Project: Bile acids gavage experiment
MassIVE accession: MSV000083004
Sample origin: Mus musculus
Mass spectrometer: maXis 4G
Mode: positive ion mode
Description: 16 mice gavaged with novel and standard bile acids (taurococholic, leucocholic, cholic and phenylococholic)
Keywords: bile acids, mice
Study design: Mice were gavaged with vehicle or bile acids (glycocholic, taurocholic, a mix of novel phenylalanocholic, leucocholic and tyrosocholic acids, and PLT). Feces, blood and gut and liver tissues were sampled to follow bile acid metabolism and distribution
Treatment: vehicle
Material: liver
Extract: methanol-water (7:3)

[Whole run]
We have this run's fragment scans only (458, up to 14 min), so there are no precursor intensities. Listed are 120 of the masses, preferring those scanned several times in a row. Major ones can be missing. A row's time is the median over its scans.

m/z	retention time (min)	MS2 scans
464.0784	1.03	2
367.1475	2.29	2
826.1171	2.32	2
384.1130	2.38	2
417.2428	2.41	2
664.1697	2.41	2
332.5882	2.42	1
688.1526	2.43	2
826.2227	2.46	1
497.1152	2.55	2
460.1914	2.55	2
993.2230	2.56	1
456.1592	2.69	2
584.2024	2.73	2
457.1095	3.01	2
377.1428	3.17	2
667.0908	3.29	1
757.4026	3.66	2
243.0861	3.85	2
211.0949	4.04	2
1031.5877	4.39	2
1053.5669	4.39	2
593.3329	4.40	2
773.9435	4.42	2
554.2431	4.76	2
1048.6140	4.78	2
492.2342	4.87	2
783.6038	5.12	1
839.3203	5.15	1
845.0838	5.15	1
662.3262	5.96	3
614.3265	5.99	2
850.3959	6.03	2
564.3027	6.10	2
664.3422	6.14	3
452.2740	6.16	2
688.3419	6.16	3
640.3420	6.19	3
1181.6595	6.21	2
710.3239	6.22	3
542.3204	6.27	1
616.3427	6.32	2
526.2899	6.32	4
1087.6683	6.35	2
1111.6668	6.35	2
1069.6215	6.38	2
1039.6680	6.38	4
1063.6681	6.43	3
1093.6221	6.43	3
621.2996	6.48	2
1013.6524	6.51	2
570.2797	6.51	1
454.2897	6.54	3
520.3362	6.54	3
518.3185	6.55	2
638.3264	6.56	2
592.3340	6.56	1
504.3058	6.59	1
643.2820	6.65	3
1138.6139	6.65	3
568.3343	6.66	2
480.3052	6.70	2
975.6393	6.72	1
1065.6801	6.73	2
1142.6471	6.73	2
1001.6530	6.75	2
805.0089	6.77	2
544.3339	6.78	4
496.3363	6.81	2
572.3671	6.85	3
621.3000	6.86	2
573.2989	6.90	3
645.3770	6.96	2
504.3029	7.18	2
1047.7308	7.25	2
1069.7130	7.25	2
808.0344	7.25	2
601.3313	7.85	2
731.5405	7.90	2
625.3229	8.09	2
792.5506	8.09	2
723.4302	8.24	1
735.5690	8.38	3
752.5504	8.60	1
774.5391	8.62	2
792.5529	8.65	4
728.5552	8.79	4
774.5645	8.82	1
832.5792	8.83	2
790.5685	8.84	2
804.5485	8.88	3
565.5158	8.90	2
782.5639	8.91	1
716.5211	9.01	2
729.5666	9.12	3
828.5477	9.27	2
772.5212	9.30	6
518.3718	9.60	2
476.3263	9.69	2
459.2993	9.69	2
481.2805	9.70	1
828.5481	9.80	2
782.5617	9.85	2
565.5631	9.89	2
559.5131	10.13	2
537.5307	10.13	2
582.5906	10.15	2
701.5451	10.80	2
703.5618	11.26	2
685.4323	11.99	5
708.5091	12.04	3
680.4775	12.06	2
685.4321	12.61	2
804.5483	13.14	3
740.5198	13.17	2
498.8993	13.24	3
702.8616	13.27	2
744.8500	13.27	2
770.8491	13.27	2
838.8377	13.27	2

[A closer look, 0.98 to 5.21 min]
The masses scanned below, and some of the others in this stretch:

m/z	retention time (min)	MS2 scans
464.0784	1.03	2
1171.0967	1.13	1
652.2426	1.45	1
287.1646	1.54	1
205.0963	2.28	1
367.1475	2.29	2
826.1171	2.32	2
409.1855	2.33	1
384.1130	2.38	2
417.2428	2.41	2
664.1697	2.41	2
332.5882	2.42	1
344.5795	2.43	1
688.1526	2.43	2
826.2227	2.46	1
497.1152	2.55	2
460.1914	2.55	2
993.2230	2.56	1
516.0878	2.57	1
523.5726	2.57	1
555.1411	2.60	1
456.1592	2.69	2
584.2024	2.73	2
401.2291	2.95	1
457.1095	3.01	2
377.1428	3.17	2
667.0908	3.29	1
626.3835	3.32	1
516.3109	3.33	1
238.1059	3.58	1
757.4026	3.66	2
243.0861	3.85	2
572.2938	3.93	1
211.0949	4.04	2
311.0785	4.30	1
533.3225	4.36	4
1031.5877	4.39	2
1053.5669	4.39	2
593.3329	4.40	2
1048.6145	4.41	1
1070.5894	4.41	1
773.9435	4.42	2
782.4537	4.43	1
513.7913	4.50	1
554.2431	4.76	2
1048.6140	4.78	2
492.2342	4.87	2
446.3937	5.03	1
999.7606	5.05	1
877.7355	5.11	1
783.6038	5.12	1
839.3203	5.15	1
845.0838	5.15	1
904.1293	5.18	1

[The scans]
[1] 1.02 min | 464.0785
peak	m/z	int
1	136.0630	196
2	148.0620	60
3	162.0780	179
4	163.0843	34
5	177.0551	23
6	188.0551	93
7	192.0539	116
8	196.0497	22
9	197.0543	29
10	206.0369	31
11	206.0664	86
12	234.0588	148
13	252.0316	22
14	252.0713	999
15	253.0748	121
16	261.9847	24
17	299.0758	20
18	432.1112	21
C14H18N5O11P, seen as [M+H]+. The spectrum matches 2-[[9-[(2S,3S,4R,5R)-3,4-dihydroxy-5-(phosphonooxymethyl)oxolan-2-yl]purin-6-yl]amino]butanedioic acid, c12ncnc(NC(CC(=O)O)C(=O)O)c1ncn2C1OC(COP(=O)(O)O)C(O)C1O (MSI level 2). Regioisomers cannot be ruled out by MS2. Belongs to Nucleosides, nucleotides, and analogues > Purine nucleotides.
Annotated peaks: m/z 234.0588 C6H10N4O6+•; m/z 192.0539 C5H11N3O3P+; m/z 162.0780 C7H8N5+

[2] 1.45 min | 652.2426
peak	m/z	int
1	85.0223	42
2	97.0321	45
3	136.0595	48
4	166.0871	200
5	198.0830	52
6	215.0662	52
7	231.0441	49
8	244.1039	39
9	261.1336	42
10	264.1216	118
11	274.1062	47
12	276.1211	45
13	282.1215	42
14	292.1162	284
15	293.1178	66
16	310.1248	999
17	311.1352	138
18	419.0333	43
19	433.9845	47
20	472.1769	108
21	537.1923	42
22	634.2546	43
Ion C27H42NO17+, likely [M+H]+ of C27H41NO17; structure open.
Annotated peaks: m/z 419.0333 C11H15O17+; m/z 311.1352 C12H23O9+; m/z 310.1248 C22H16NO+; m/z 261.1336 C12H21O6+; m/z 166.0871 C9H12NO2+

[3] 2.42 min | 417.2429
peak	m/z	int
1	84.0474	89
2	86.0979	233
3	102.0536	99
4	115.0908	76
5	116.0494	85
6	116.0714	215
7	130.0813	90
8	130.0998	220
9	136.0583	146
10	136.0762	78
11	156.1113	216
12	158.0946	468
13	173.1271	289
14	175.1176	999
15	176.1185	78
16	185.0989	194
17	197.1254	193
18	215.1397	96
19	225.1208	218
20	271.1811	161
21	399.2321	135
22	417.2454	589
Ion formula probably C17H33N6O6+.
Annotated peaks: m/z 417.2454 C17H33N6O6+ (precursor); m/z 271.1811 C15H21N5+•; m/z 225.1208 C6H17N4O5+ loss of C11H16N2O; m/z 215.1397 C10H19N2O3+; m/z 197.1254 C5H17N4O4+; m/z 136.0762 C8H10NO+; m/z 116.0714 C5H10NO2+; m/z 116.0494 C8H6N+
Structure candidates for C17H32N6O6 [M+H]+, most likely first: glutamylisoleucylarginine, CCC(C)C(NC(=O)C(N)CCC(=O)O)C(=O)NC(CCCN=C(N)N)C(=O)O (0.21); CC(C)CC(NC(=O)CCC(N)C(=O)O)C(=O)NC(CCCN=C(N)N)C(=O)O (0.14); glutamylleucylarginine, CC(C)CC(NC(=O)C(N)CCC(=O)O)C(=O)NC(CCCN=C(N)N)C(=O)O (0.03); something else (0.62)

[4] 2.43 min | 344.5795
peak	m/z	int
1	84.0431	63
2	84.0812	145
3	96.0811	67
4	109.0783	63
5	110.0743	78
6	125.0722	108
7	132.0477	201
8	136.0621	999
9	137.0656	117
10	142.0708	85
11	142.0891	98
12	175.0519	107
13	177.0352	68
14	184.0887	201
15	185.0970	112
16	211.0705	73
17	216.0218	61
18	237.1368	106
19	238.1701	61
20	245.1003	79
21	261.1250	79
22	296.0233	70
Low-mass fragments fit 125.0722 C6H9N2O+, 96.0811 C6H10N+, 84.0812 C5H10N+. Formula: undetermined. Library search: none.

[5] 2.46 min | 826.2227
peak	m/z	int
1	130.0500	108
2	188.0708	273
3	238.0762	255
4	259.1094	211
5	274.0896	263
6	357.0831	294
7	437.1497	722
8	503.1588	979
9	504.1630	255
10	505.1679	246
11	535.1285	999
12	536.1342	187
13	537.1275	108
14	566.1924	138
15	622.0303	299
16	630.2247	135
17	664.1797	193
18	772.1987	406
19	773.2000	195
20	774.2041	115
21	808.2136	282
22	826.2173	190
Mass differences fit 3 H2O to 772.1987, C6H10O5 to 664.1797. Low-mass fragments fit 130.0500 C5H8NO3+. Formula: undetermined. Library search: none.

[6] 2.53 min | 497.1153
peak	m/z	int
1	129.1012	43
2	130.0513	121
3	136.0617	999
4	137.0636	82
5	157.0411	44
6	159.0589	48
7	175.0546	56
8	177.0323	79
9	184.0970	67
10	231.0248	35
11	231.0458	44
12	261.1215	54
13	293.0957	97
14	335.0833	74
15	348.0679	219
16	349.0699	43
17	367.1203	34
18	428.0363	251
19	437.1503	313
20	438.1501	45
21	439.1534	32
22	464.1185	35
Ion formula probably C18H22N6O9P+. This scan alone may not settle the call.
Structure candidates for C18H21N6O9P [M+H]+, most likely first: 2-Amino-3-hydroxy-4-methylbenzoyl-AMP, Cc1ccc(C(=O)OP(=O)(O)OCC2OC(n3cnc4c(N)ncnc43)C(O)C2O)c(N)c1O (0.28); Cc1ncc(COP(=O)(O)OC2C(CO)OC(n3cnc4c(N)ncnc43)C2O)c(C=O)c1O (0.05); something else (0.67)

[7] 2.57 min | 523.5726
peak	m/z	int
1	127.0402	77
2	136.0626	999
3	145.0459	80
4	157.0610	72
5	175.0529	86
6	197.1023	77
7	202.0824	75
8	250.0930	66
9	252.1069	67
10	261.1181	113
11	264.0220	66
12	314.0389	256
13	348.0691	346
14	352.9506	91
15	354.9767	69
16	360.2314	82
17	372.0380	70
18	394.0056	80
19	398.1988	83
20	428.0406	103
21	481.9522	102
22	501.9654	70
Low-mass fragments fit 157.0610 C6H9N2O3+, 127.0402 C6H7O3+. Formula: undetermined. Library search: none.

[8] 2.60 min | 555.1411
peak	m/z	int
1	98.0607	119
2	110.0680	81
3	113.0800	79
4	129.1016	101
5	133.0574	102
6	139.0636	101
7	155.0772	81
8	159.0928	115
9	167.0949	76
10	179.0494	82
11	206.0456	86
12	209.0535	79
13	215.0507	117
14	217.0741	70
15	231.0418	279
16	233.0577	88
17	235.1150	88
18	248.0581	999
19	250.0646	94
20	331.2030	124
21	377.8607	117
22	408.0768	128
Mass differences fit C12H20O10 to 231.0418. Low-mass fragments fit 98.0607 C5H8NO+. Formula: undetermined. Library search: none.

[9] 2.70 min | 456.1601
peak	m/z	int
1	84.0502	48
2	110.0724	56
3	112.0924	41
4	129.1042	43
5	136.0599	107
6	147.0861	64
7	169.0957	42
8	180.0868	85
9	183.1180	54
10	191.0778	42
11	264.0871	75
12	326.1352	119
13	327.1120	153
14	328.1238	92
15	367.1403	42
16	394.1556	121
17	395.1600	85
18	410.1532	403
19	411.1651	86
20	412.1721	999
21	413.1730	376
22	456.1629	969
Ion formula probably C20H22N7O6+. This scan alone may not settle the call.
Annotated peaks: m/z 456.1629 C20H22N7O6+ (precursor); m/z 412.1721 C19H22N7O4+ loss of CO2; m/z 367.1403 C19H19N4O4+ loss of CH3N3O2; m/z 191.0778 C5H11N4O4+; m/z 183.1180 C14H15+; m/z 180.0868 C6H14NO5+; m/z 136.0599 C4H10NO4+; m/z 110.0724 C5H8N3+

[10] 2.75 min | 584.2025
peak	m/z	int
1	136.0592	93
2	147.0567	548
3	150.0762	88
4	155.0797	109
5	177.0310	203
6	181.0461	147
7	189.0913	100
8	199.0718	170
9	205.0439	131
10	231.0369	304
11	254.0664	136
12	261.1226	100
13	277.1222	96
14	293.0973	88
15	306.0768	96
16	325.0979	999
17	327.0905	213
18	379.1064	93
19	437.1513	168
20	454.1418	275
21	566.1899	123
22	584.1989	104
Ion C21H38N5O10S2+, likely [M+H]+ of C21H37N5O10S2; structure open. This scan alone may not settle the call.
Annotated peaks: m/z 379.1064 C15H23O9S+; m/z 327.0905 C15H19O6S+; m/z 205.0439 C10H9N2OS+; m/z 199.0718 C8H11N2O4+; m/z 189.0913 C12H13O2+; m/z 155.0797 C5H9N5O+•; m/z 150.0762 C5H12NO4+
Structure candidates for C21H37N5O10S2 [M+H]+, most likely first: CC(C)(CO)C(O)C(=O)NCCC(=O)NCCSSCC(NC(=O)CCC(N)C(=O)O)C(=O)NCC(=O)O (in silico) (0.16); something else (0.84)

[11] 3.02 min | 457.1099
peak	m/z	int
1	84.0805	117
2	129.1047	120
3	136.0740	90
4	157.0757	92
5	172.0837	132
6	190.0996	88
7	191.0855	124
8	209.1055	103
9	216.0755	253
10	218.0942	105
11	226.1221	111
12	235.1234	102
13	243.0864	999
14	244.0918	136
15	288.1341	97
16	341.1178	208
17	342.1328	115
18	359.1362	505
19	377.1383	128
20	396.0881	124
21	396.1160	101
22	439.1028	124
[M+H]+ of C17H21N4O9P, probably flavin mononucleotide, Cc1cc2nc3c(O)nc(=O)nc-3n(CC(O)C(O)C(O)COP(=O)(O)O)c2cc1C. Likely class: Pteridines and derivatives.
Annotated peaks: m/z 439.1028 C17H20N4O8P+ loss of H2O; m/z 359.1362 C17H19N4O5+ (*CC(O)C(O)C(O)Cn1c2nc(=O)nc(O)c-2nc2cc(C)c(C)cc21); m/z 288.1341 C15H18N3O3+ loss of C2H4NO6P; m/z 235.1234 C16H15N2+; m/z 216.0755 C4H15N3O5P+; m/z 191.0855 C15H11+; m/z 157.0757 C10H9N2+; m/z 84.0805 C5H10N+
Structure candidates for C17H21N4O9P [M+H]+, most likely first: flavin mononucleotide, Cc1cc2nc3c(O)nc(=O)nc-3n(CC(O)C(O)C(O)COP(=O)(O)O)c2cc1C (0.75); Cc1cc2nc3c(=O)[nH]c(=O)nc-3n(CC(O)C(OP(=O)(O)O)C(O)CO)c2cc1C (0.08); Cc1cc2nc3c(=O)[nH]c(=O)nc-3n(CC(O)C(O)C(CO)OP(=O)(O)O)c2cc1C (0.05); Cc1ccc2c(nc3c(=O)[nH]c(=O)nc-3n2CC(O)C(O)C(O)COP(=O)(O)O)c1C (0.05); something else (0.07)

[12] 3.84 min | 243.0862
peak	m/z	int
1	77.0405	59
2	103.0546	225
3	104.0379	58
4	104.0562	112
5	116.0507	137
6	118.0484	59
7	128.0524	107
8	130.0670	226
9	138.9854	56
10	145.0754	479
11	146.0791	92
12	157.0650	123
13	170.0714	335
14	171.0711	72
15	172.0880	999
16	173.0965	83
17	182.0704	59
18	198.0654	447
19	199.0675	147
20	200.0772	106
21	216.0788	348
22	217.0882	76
Tentatively lumichrome, Cc1cc2nc3[nH]c(=O)[nH]c(=O)c3nc2cc1C (C12H10N4O2, [M+H]+). Likely class: Pteridines and derivatives. This scan alone may not settle the call.
Annotated peaks: m/z 172.0880 C10H10N3+ loss of C2HNO2; m/z 170.0714 C10H8N3+ loss of C2H3NO2; m/z 145.0754 C9H9N2+ loss of C3H2N2O2; m/z 116.0507 C8H6N+ loss of C4H5N3O2; m/z 103.0546 C8H7+ loss of C4H4N4O2
Structure candidates for C12H10N4O2 [M+H]+, most likely first: lumichrome, Cc1cc2nc3[nH]c(=O)[nH]c(=O)c3nc2cc1C (0.60); 8,9-dimethyl-1H-pyrimido[5,4-c]cinnoline-2,4-dione, Cc1cc2nnc3c(=O)[nH]c(=O)[nH]c3c2cc1C (0.07); Cc1cc2nc3[nH]c(=O)c(=O)[nH]c3nc2cc1C (0.05); 6,9-dimethyl-1H-benzo[g]pteridine-2,4-dione, Cc1ccc(C)c2nc3c(=O)[nH]c(=O)[nH]c3nc12 (0.05); something else (0.23)

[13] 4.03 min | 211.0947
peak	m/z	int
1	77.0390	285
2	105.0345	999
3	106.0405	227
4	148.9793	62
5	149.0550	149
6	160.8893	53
[M+H]+ of C11H14O4, probably 2-(2-Hydroxyethoxy)ethyl benzoate, O=C(OCCOCCO)c1ccccc1. Likely class: Benzene and substituted derivatives.
Annotated peaks: m/z 105.0345 C7H5O+ benzoyl; m/z 77.0390 C6H5+ phenyl
Structure candidates for C11H14O4 [M+H]+, most likely first: 2-(2-Hydroxyethoxy)ethyl benzoate, O=C(OCCOCCO)c1ccccc1 (0.73); something else (0.27)

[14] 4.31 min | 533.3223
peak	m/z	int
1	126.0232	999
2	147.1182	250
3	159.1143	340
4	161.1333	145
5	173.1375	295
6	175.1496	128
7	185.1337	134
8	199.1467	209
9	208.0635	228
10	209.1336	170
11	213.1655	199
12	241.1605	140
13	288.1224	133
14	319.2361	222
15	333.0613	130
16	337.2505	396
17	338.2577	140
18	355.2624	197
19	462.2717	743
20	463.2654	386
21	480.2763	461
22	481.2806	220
Tentatively taurohyocholic acid, CC(CCC(=O)NCCS(=O)(=O)O)C1CCC2C3C(O)C(O)C4CC(O)CCC4(C)C3CCC12C (C26H45NO7S, [M+NH4]+). Likely class: Steroids and steroid derivatives.
Annotated peaks: m/z 480.2763 C26H42NO5S+ loss of 2 H2O + NH3; m/z 463.2654 C25H39N2O4S+; m/z 355.2624 C24H35O2+; m/z 338.2577 C19H34N2O3+•; m/z 337.2505 C19H33N2O3+ loss of C7H16O4S; m/z 288.1224 C16H18NO4+; m/z 241.1605 C17H21O+; m/z 213.1655 C16H21+; m/z 209.1336 C16H17+; m/z 185.1337 C14H17+; m/z 161.1333 C12H17+; m/z 126.0232 C2H8NO3S+
Structure candidates for C26H45NO7S [M+NH4]+, most likely first: taurohyocholic acid, CC(CCC(=O)NCCS(=O)(=O)O)C1CCC2C3C(O)C(O)C4CC(O)CCC4(C)C3CCC12C (0.65); CC(CCC(=O)NCCS(=O)(=O)O)C1CCC2C3(O)CCC4CC(O)CCC4(C)C3CC(O)C12C (0.05); something else (0.30)

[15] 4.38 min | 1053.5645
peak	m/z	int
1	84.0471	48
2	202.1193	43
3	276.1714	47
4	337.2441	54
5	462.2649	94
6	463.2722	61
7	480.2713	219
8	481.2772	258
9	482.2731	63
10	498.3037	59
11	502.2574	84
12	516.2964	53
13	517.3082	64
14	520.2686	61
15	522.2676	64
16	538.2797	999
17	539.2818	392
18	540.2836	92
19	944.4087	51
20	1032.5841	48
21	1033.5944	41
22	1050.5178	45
Appears at about the same time as scan 14, and the two masses fit one molecule, C26H45NO7S, as [M+NH4]+ there and [2M+Na]+ here. The ion is then C52H90N2NaO14S2+.

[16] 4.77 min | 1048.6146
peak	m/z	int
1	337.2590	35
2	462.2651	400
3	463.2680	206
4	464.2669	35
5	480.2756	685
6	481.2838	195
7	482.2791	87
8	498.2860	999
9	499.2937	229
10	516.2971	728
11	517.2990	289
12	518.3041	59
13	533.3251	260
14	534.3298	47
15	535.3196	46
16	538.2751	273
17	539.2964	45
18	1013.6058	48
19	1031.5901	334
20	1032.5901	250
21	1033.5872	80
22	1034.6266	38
Ion formula probably C52H94N3O14S2+. This ion alone may not settle the call.
Annotated peaks: m/z 1032.5901 C51H90N3O14S2+ loss of CH4; m/z 1031.5901 C52H91N2O14S2+ loss of NH3

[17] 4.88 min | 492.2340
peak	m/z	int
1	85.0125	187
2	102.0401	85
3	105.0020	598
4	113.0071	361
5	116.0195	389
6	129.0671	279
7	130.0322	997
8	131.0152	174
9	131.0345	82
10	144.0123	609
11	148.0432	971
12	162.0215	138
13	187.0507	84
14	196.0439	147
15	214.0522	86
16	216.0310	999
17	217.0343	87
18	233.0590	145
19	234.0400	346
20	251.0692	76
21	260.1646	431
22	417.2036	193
Ion C21H38N3O8S+, likely [M+H]+ of C21H37N3O8S; structure open. Likely class: Carboxylic acids and derivatives.
Annotated peaks: m/z 260.1646 C16H22NO2+; m/z 251.0692 C8H15N2O5S+; m/z 196.0439 C9H10NO2S+; m/z 187.0507 C10H7N2O2+; m/z 148.0432 C5H10NO2S+; m/z 144.0123 C5H6NO2S+; m/z 130.0322 C5H8NOS+; m/z 129.0671 C5H9N2O2+
Structure candidates for C21H37N3O8S [M+H]+, most likely first: CCCCCCCCOC(=O)CCSCC(NC(=O)CCC(N)C(=O)O)C(=O)NCC(=O)O (in silico) (0.11); CCCCC(CC)COC(=O)CCSCC(NC(=O)CCC(N)C(=O)O)C(=O)NCC(=O)O (in silico) (0.06); something else (0.83)

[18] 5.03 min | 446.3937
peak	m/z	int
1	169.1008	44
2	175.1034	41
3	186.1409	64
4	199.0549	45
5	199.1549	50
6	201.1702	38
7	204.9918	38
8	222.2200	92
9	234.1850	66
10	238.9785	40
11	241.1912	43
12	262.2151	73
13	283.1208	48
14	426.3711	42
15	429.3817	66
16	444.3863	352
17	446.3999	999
Ion formula probably C29H52NO2+. This scan alone may not settle the call.

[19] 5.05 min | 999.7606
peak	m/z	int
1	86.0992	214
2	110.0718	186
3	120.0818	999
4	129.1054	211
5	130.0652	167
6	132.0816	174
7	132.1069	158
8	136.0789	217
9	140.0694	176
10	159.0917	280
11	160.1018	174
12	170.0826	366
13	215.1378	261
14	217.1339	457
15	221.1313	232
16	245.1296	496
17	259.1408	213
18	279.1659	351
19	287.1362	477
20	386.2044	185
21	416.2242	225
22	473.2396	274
Low-mass fragments fit 159.0917 C10H11N2+, 132.0816 C9H10N+, 130.0652 C9H8N+, 120.0818 C8H10N+. Formula: undetermined. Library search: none.

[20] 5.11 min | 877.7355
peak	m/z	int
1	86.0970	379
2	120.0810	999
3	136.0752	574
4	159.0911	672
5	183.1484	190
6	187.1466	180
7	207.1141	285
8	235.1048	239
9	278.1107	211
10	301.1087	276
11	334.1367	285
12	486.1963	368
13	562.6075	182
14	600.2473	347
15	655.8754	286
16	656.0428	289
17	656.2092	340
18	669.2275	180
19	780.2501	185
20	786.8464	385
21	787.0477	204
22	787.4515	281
Low-mass fragments fit 120.0810 C8H10N+, 86.0970 C5H12N+. Formula: undetermined. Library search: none.

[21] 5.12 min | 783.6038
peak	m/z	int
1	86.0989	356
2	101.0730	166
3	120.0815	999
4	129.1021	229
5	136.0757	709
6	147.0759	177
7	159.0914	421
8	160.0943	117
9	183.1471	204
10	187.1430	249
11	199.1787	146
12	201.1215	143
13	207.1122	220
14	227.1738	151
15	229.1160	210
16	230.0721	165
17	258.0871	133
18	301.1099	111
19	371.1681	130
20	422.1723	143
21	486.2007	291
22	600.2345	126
Low-mass fragments fit 159.0914 C10H11N2+, 147.0759 C5H11N2O3+, 120.0815 C8H10N+. Formula: undetermined. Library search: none.

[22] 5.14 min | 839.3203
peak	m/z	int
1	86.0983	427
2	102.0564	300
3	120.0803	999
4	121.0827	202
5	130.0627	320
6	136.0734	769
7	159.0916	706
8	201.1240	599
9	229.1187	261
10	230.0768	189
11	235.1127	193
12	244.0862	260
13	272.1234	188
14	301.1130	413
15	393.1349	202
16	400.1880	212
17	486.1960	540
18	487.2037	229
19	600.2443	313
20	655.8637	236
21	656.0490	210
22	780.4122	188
Low-mass fragments fit 159.0916 C10H11N2+, 120.0803 C8H10N+. Formula: undetermined. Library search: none.

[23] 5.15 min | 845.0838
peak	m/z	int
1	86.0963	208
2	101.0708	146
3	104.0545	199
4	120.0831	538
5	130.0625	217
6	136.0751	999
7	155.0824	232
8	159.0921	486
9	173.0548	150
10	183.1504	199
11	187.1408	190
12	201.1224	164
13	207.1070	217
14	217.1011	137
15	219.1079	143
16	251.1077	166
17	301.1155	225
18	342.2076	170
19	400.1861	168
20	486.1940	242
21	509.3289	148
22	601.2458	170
Low-mass fragments fit 159.0921 C10H11N2+, 101.0708 C4H9N2O+, 86.0963 C5H12N+. Formula: undetermined. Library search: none.

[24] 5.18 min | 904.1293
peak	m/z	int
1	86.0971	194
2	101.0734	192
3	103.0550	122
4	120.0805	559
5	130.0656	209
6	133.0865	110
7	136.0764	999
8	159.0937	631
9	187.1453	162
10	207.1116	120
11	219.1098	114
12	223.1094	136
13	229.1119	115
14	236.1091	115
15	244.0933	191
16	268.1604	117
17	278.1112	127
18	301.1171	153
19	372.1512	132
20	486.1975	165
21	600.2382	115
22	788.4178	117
Low-mass fragments fit 136.0764 C8H10NO+, 133.0865 C6H13O3+, 130.0656 C9H8N+, 120.0805 C8H10N+, 103.0550 C8H7+, 86.0971 C5H12N+. Formula: undetermined. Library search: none.

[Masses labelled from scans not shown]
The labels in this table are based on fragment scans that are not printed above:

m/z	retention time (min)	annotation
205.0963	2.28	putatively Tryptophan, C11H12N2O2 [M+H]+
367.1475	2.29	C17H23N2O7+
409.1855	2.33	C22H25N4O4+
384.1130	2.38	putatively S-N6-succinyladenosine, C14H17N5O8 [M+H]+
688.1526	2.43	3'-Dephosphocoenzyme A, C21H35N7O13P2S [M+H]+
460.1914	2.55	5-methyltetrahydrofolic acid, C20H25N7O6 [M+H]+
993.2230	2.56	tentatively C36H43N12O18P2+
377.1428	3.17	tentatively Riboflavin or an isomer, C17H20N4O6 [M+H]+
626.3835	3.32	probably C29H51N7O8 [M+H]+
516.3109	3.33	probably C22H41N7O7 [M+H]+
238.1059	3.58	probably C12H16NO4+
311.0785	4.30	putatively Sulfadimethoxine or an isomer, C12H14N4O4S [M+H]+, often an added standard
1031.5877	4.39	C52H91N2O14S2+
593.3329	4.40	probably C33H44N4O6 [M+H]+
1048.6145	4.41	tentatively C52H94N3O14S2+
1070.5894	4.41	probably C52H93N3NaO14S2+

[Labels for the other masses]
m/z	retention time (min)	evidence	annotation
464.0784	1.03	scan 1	putatively 2-[[9-[(2S,3S,4R,5R)-3,4-dihydroxy-5-(phosphonooxymethyl)oxolan-2-yl]purin-6-yl]amino]butanedioic acid, C14H18N5O11P [M+H]+
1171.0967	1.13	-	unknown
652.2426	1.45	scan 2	probably C27H41NO17 [M+H]+
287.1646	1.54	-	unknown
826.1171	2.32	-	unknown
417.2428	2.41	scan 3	tentatively C17H33N6O6+
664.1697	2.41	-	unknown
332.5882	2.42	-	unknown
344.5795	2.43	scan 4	unknown
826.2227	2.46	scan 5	unknown
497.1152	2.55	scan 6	tentatively C18H22N6O9P+
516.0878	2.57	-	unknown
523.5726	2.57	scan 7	unknown
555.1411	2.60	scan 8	unknown
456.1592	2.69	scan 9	tentatively C20H22N7O6+
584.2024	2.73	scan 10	probably C21H37N5O10S2 [M+H]+
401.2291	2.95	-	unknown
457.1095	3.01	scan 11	likely flavin mononucleotide, C17H21N4O9P [M+H]+
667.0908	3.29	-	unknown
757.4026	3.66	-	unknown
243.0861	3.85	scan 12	tentatively lumichrome, C12H10N4O2 [M+H]+
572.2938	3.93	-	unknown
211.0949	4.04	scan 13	likely 2-(2-Hydroxyethoxy)ethyl benzoate, C11H14O4 [M+H]+, usually a lab contaminant
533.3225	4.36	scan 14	tentatively taurohyocholic acid, C26H45NO7S [M+NH4]+
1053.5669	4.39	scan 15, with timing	probably [2M+Na]+ of the molecule that gives 533.3225 (tentatively taurohyocholic acid)
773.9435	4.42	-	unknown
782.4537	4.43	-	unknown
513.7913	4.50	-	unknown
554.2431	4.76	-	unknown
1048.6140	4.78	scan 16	tentatively C52H94N3O14S2+
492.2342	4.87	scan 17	probably C21H37N3O8S [M+H]+
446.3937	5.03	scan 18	tentatively C29H52NO2+
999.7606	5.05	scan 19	unknown
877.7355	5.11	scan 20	unknown
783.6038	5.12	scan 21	unknown
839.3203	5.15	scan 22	unknown
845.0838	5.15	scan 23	unknown
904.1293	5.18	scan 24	unknown

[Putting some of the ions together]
- At 4.36 min, 2 masses probably come from one molecule, tentatively taurohyocholic acid (C26H45NO7S): 533.3225 [M+NH4]+ and 1053.5669 [2M+Na]+.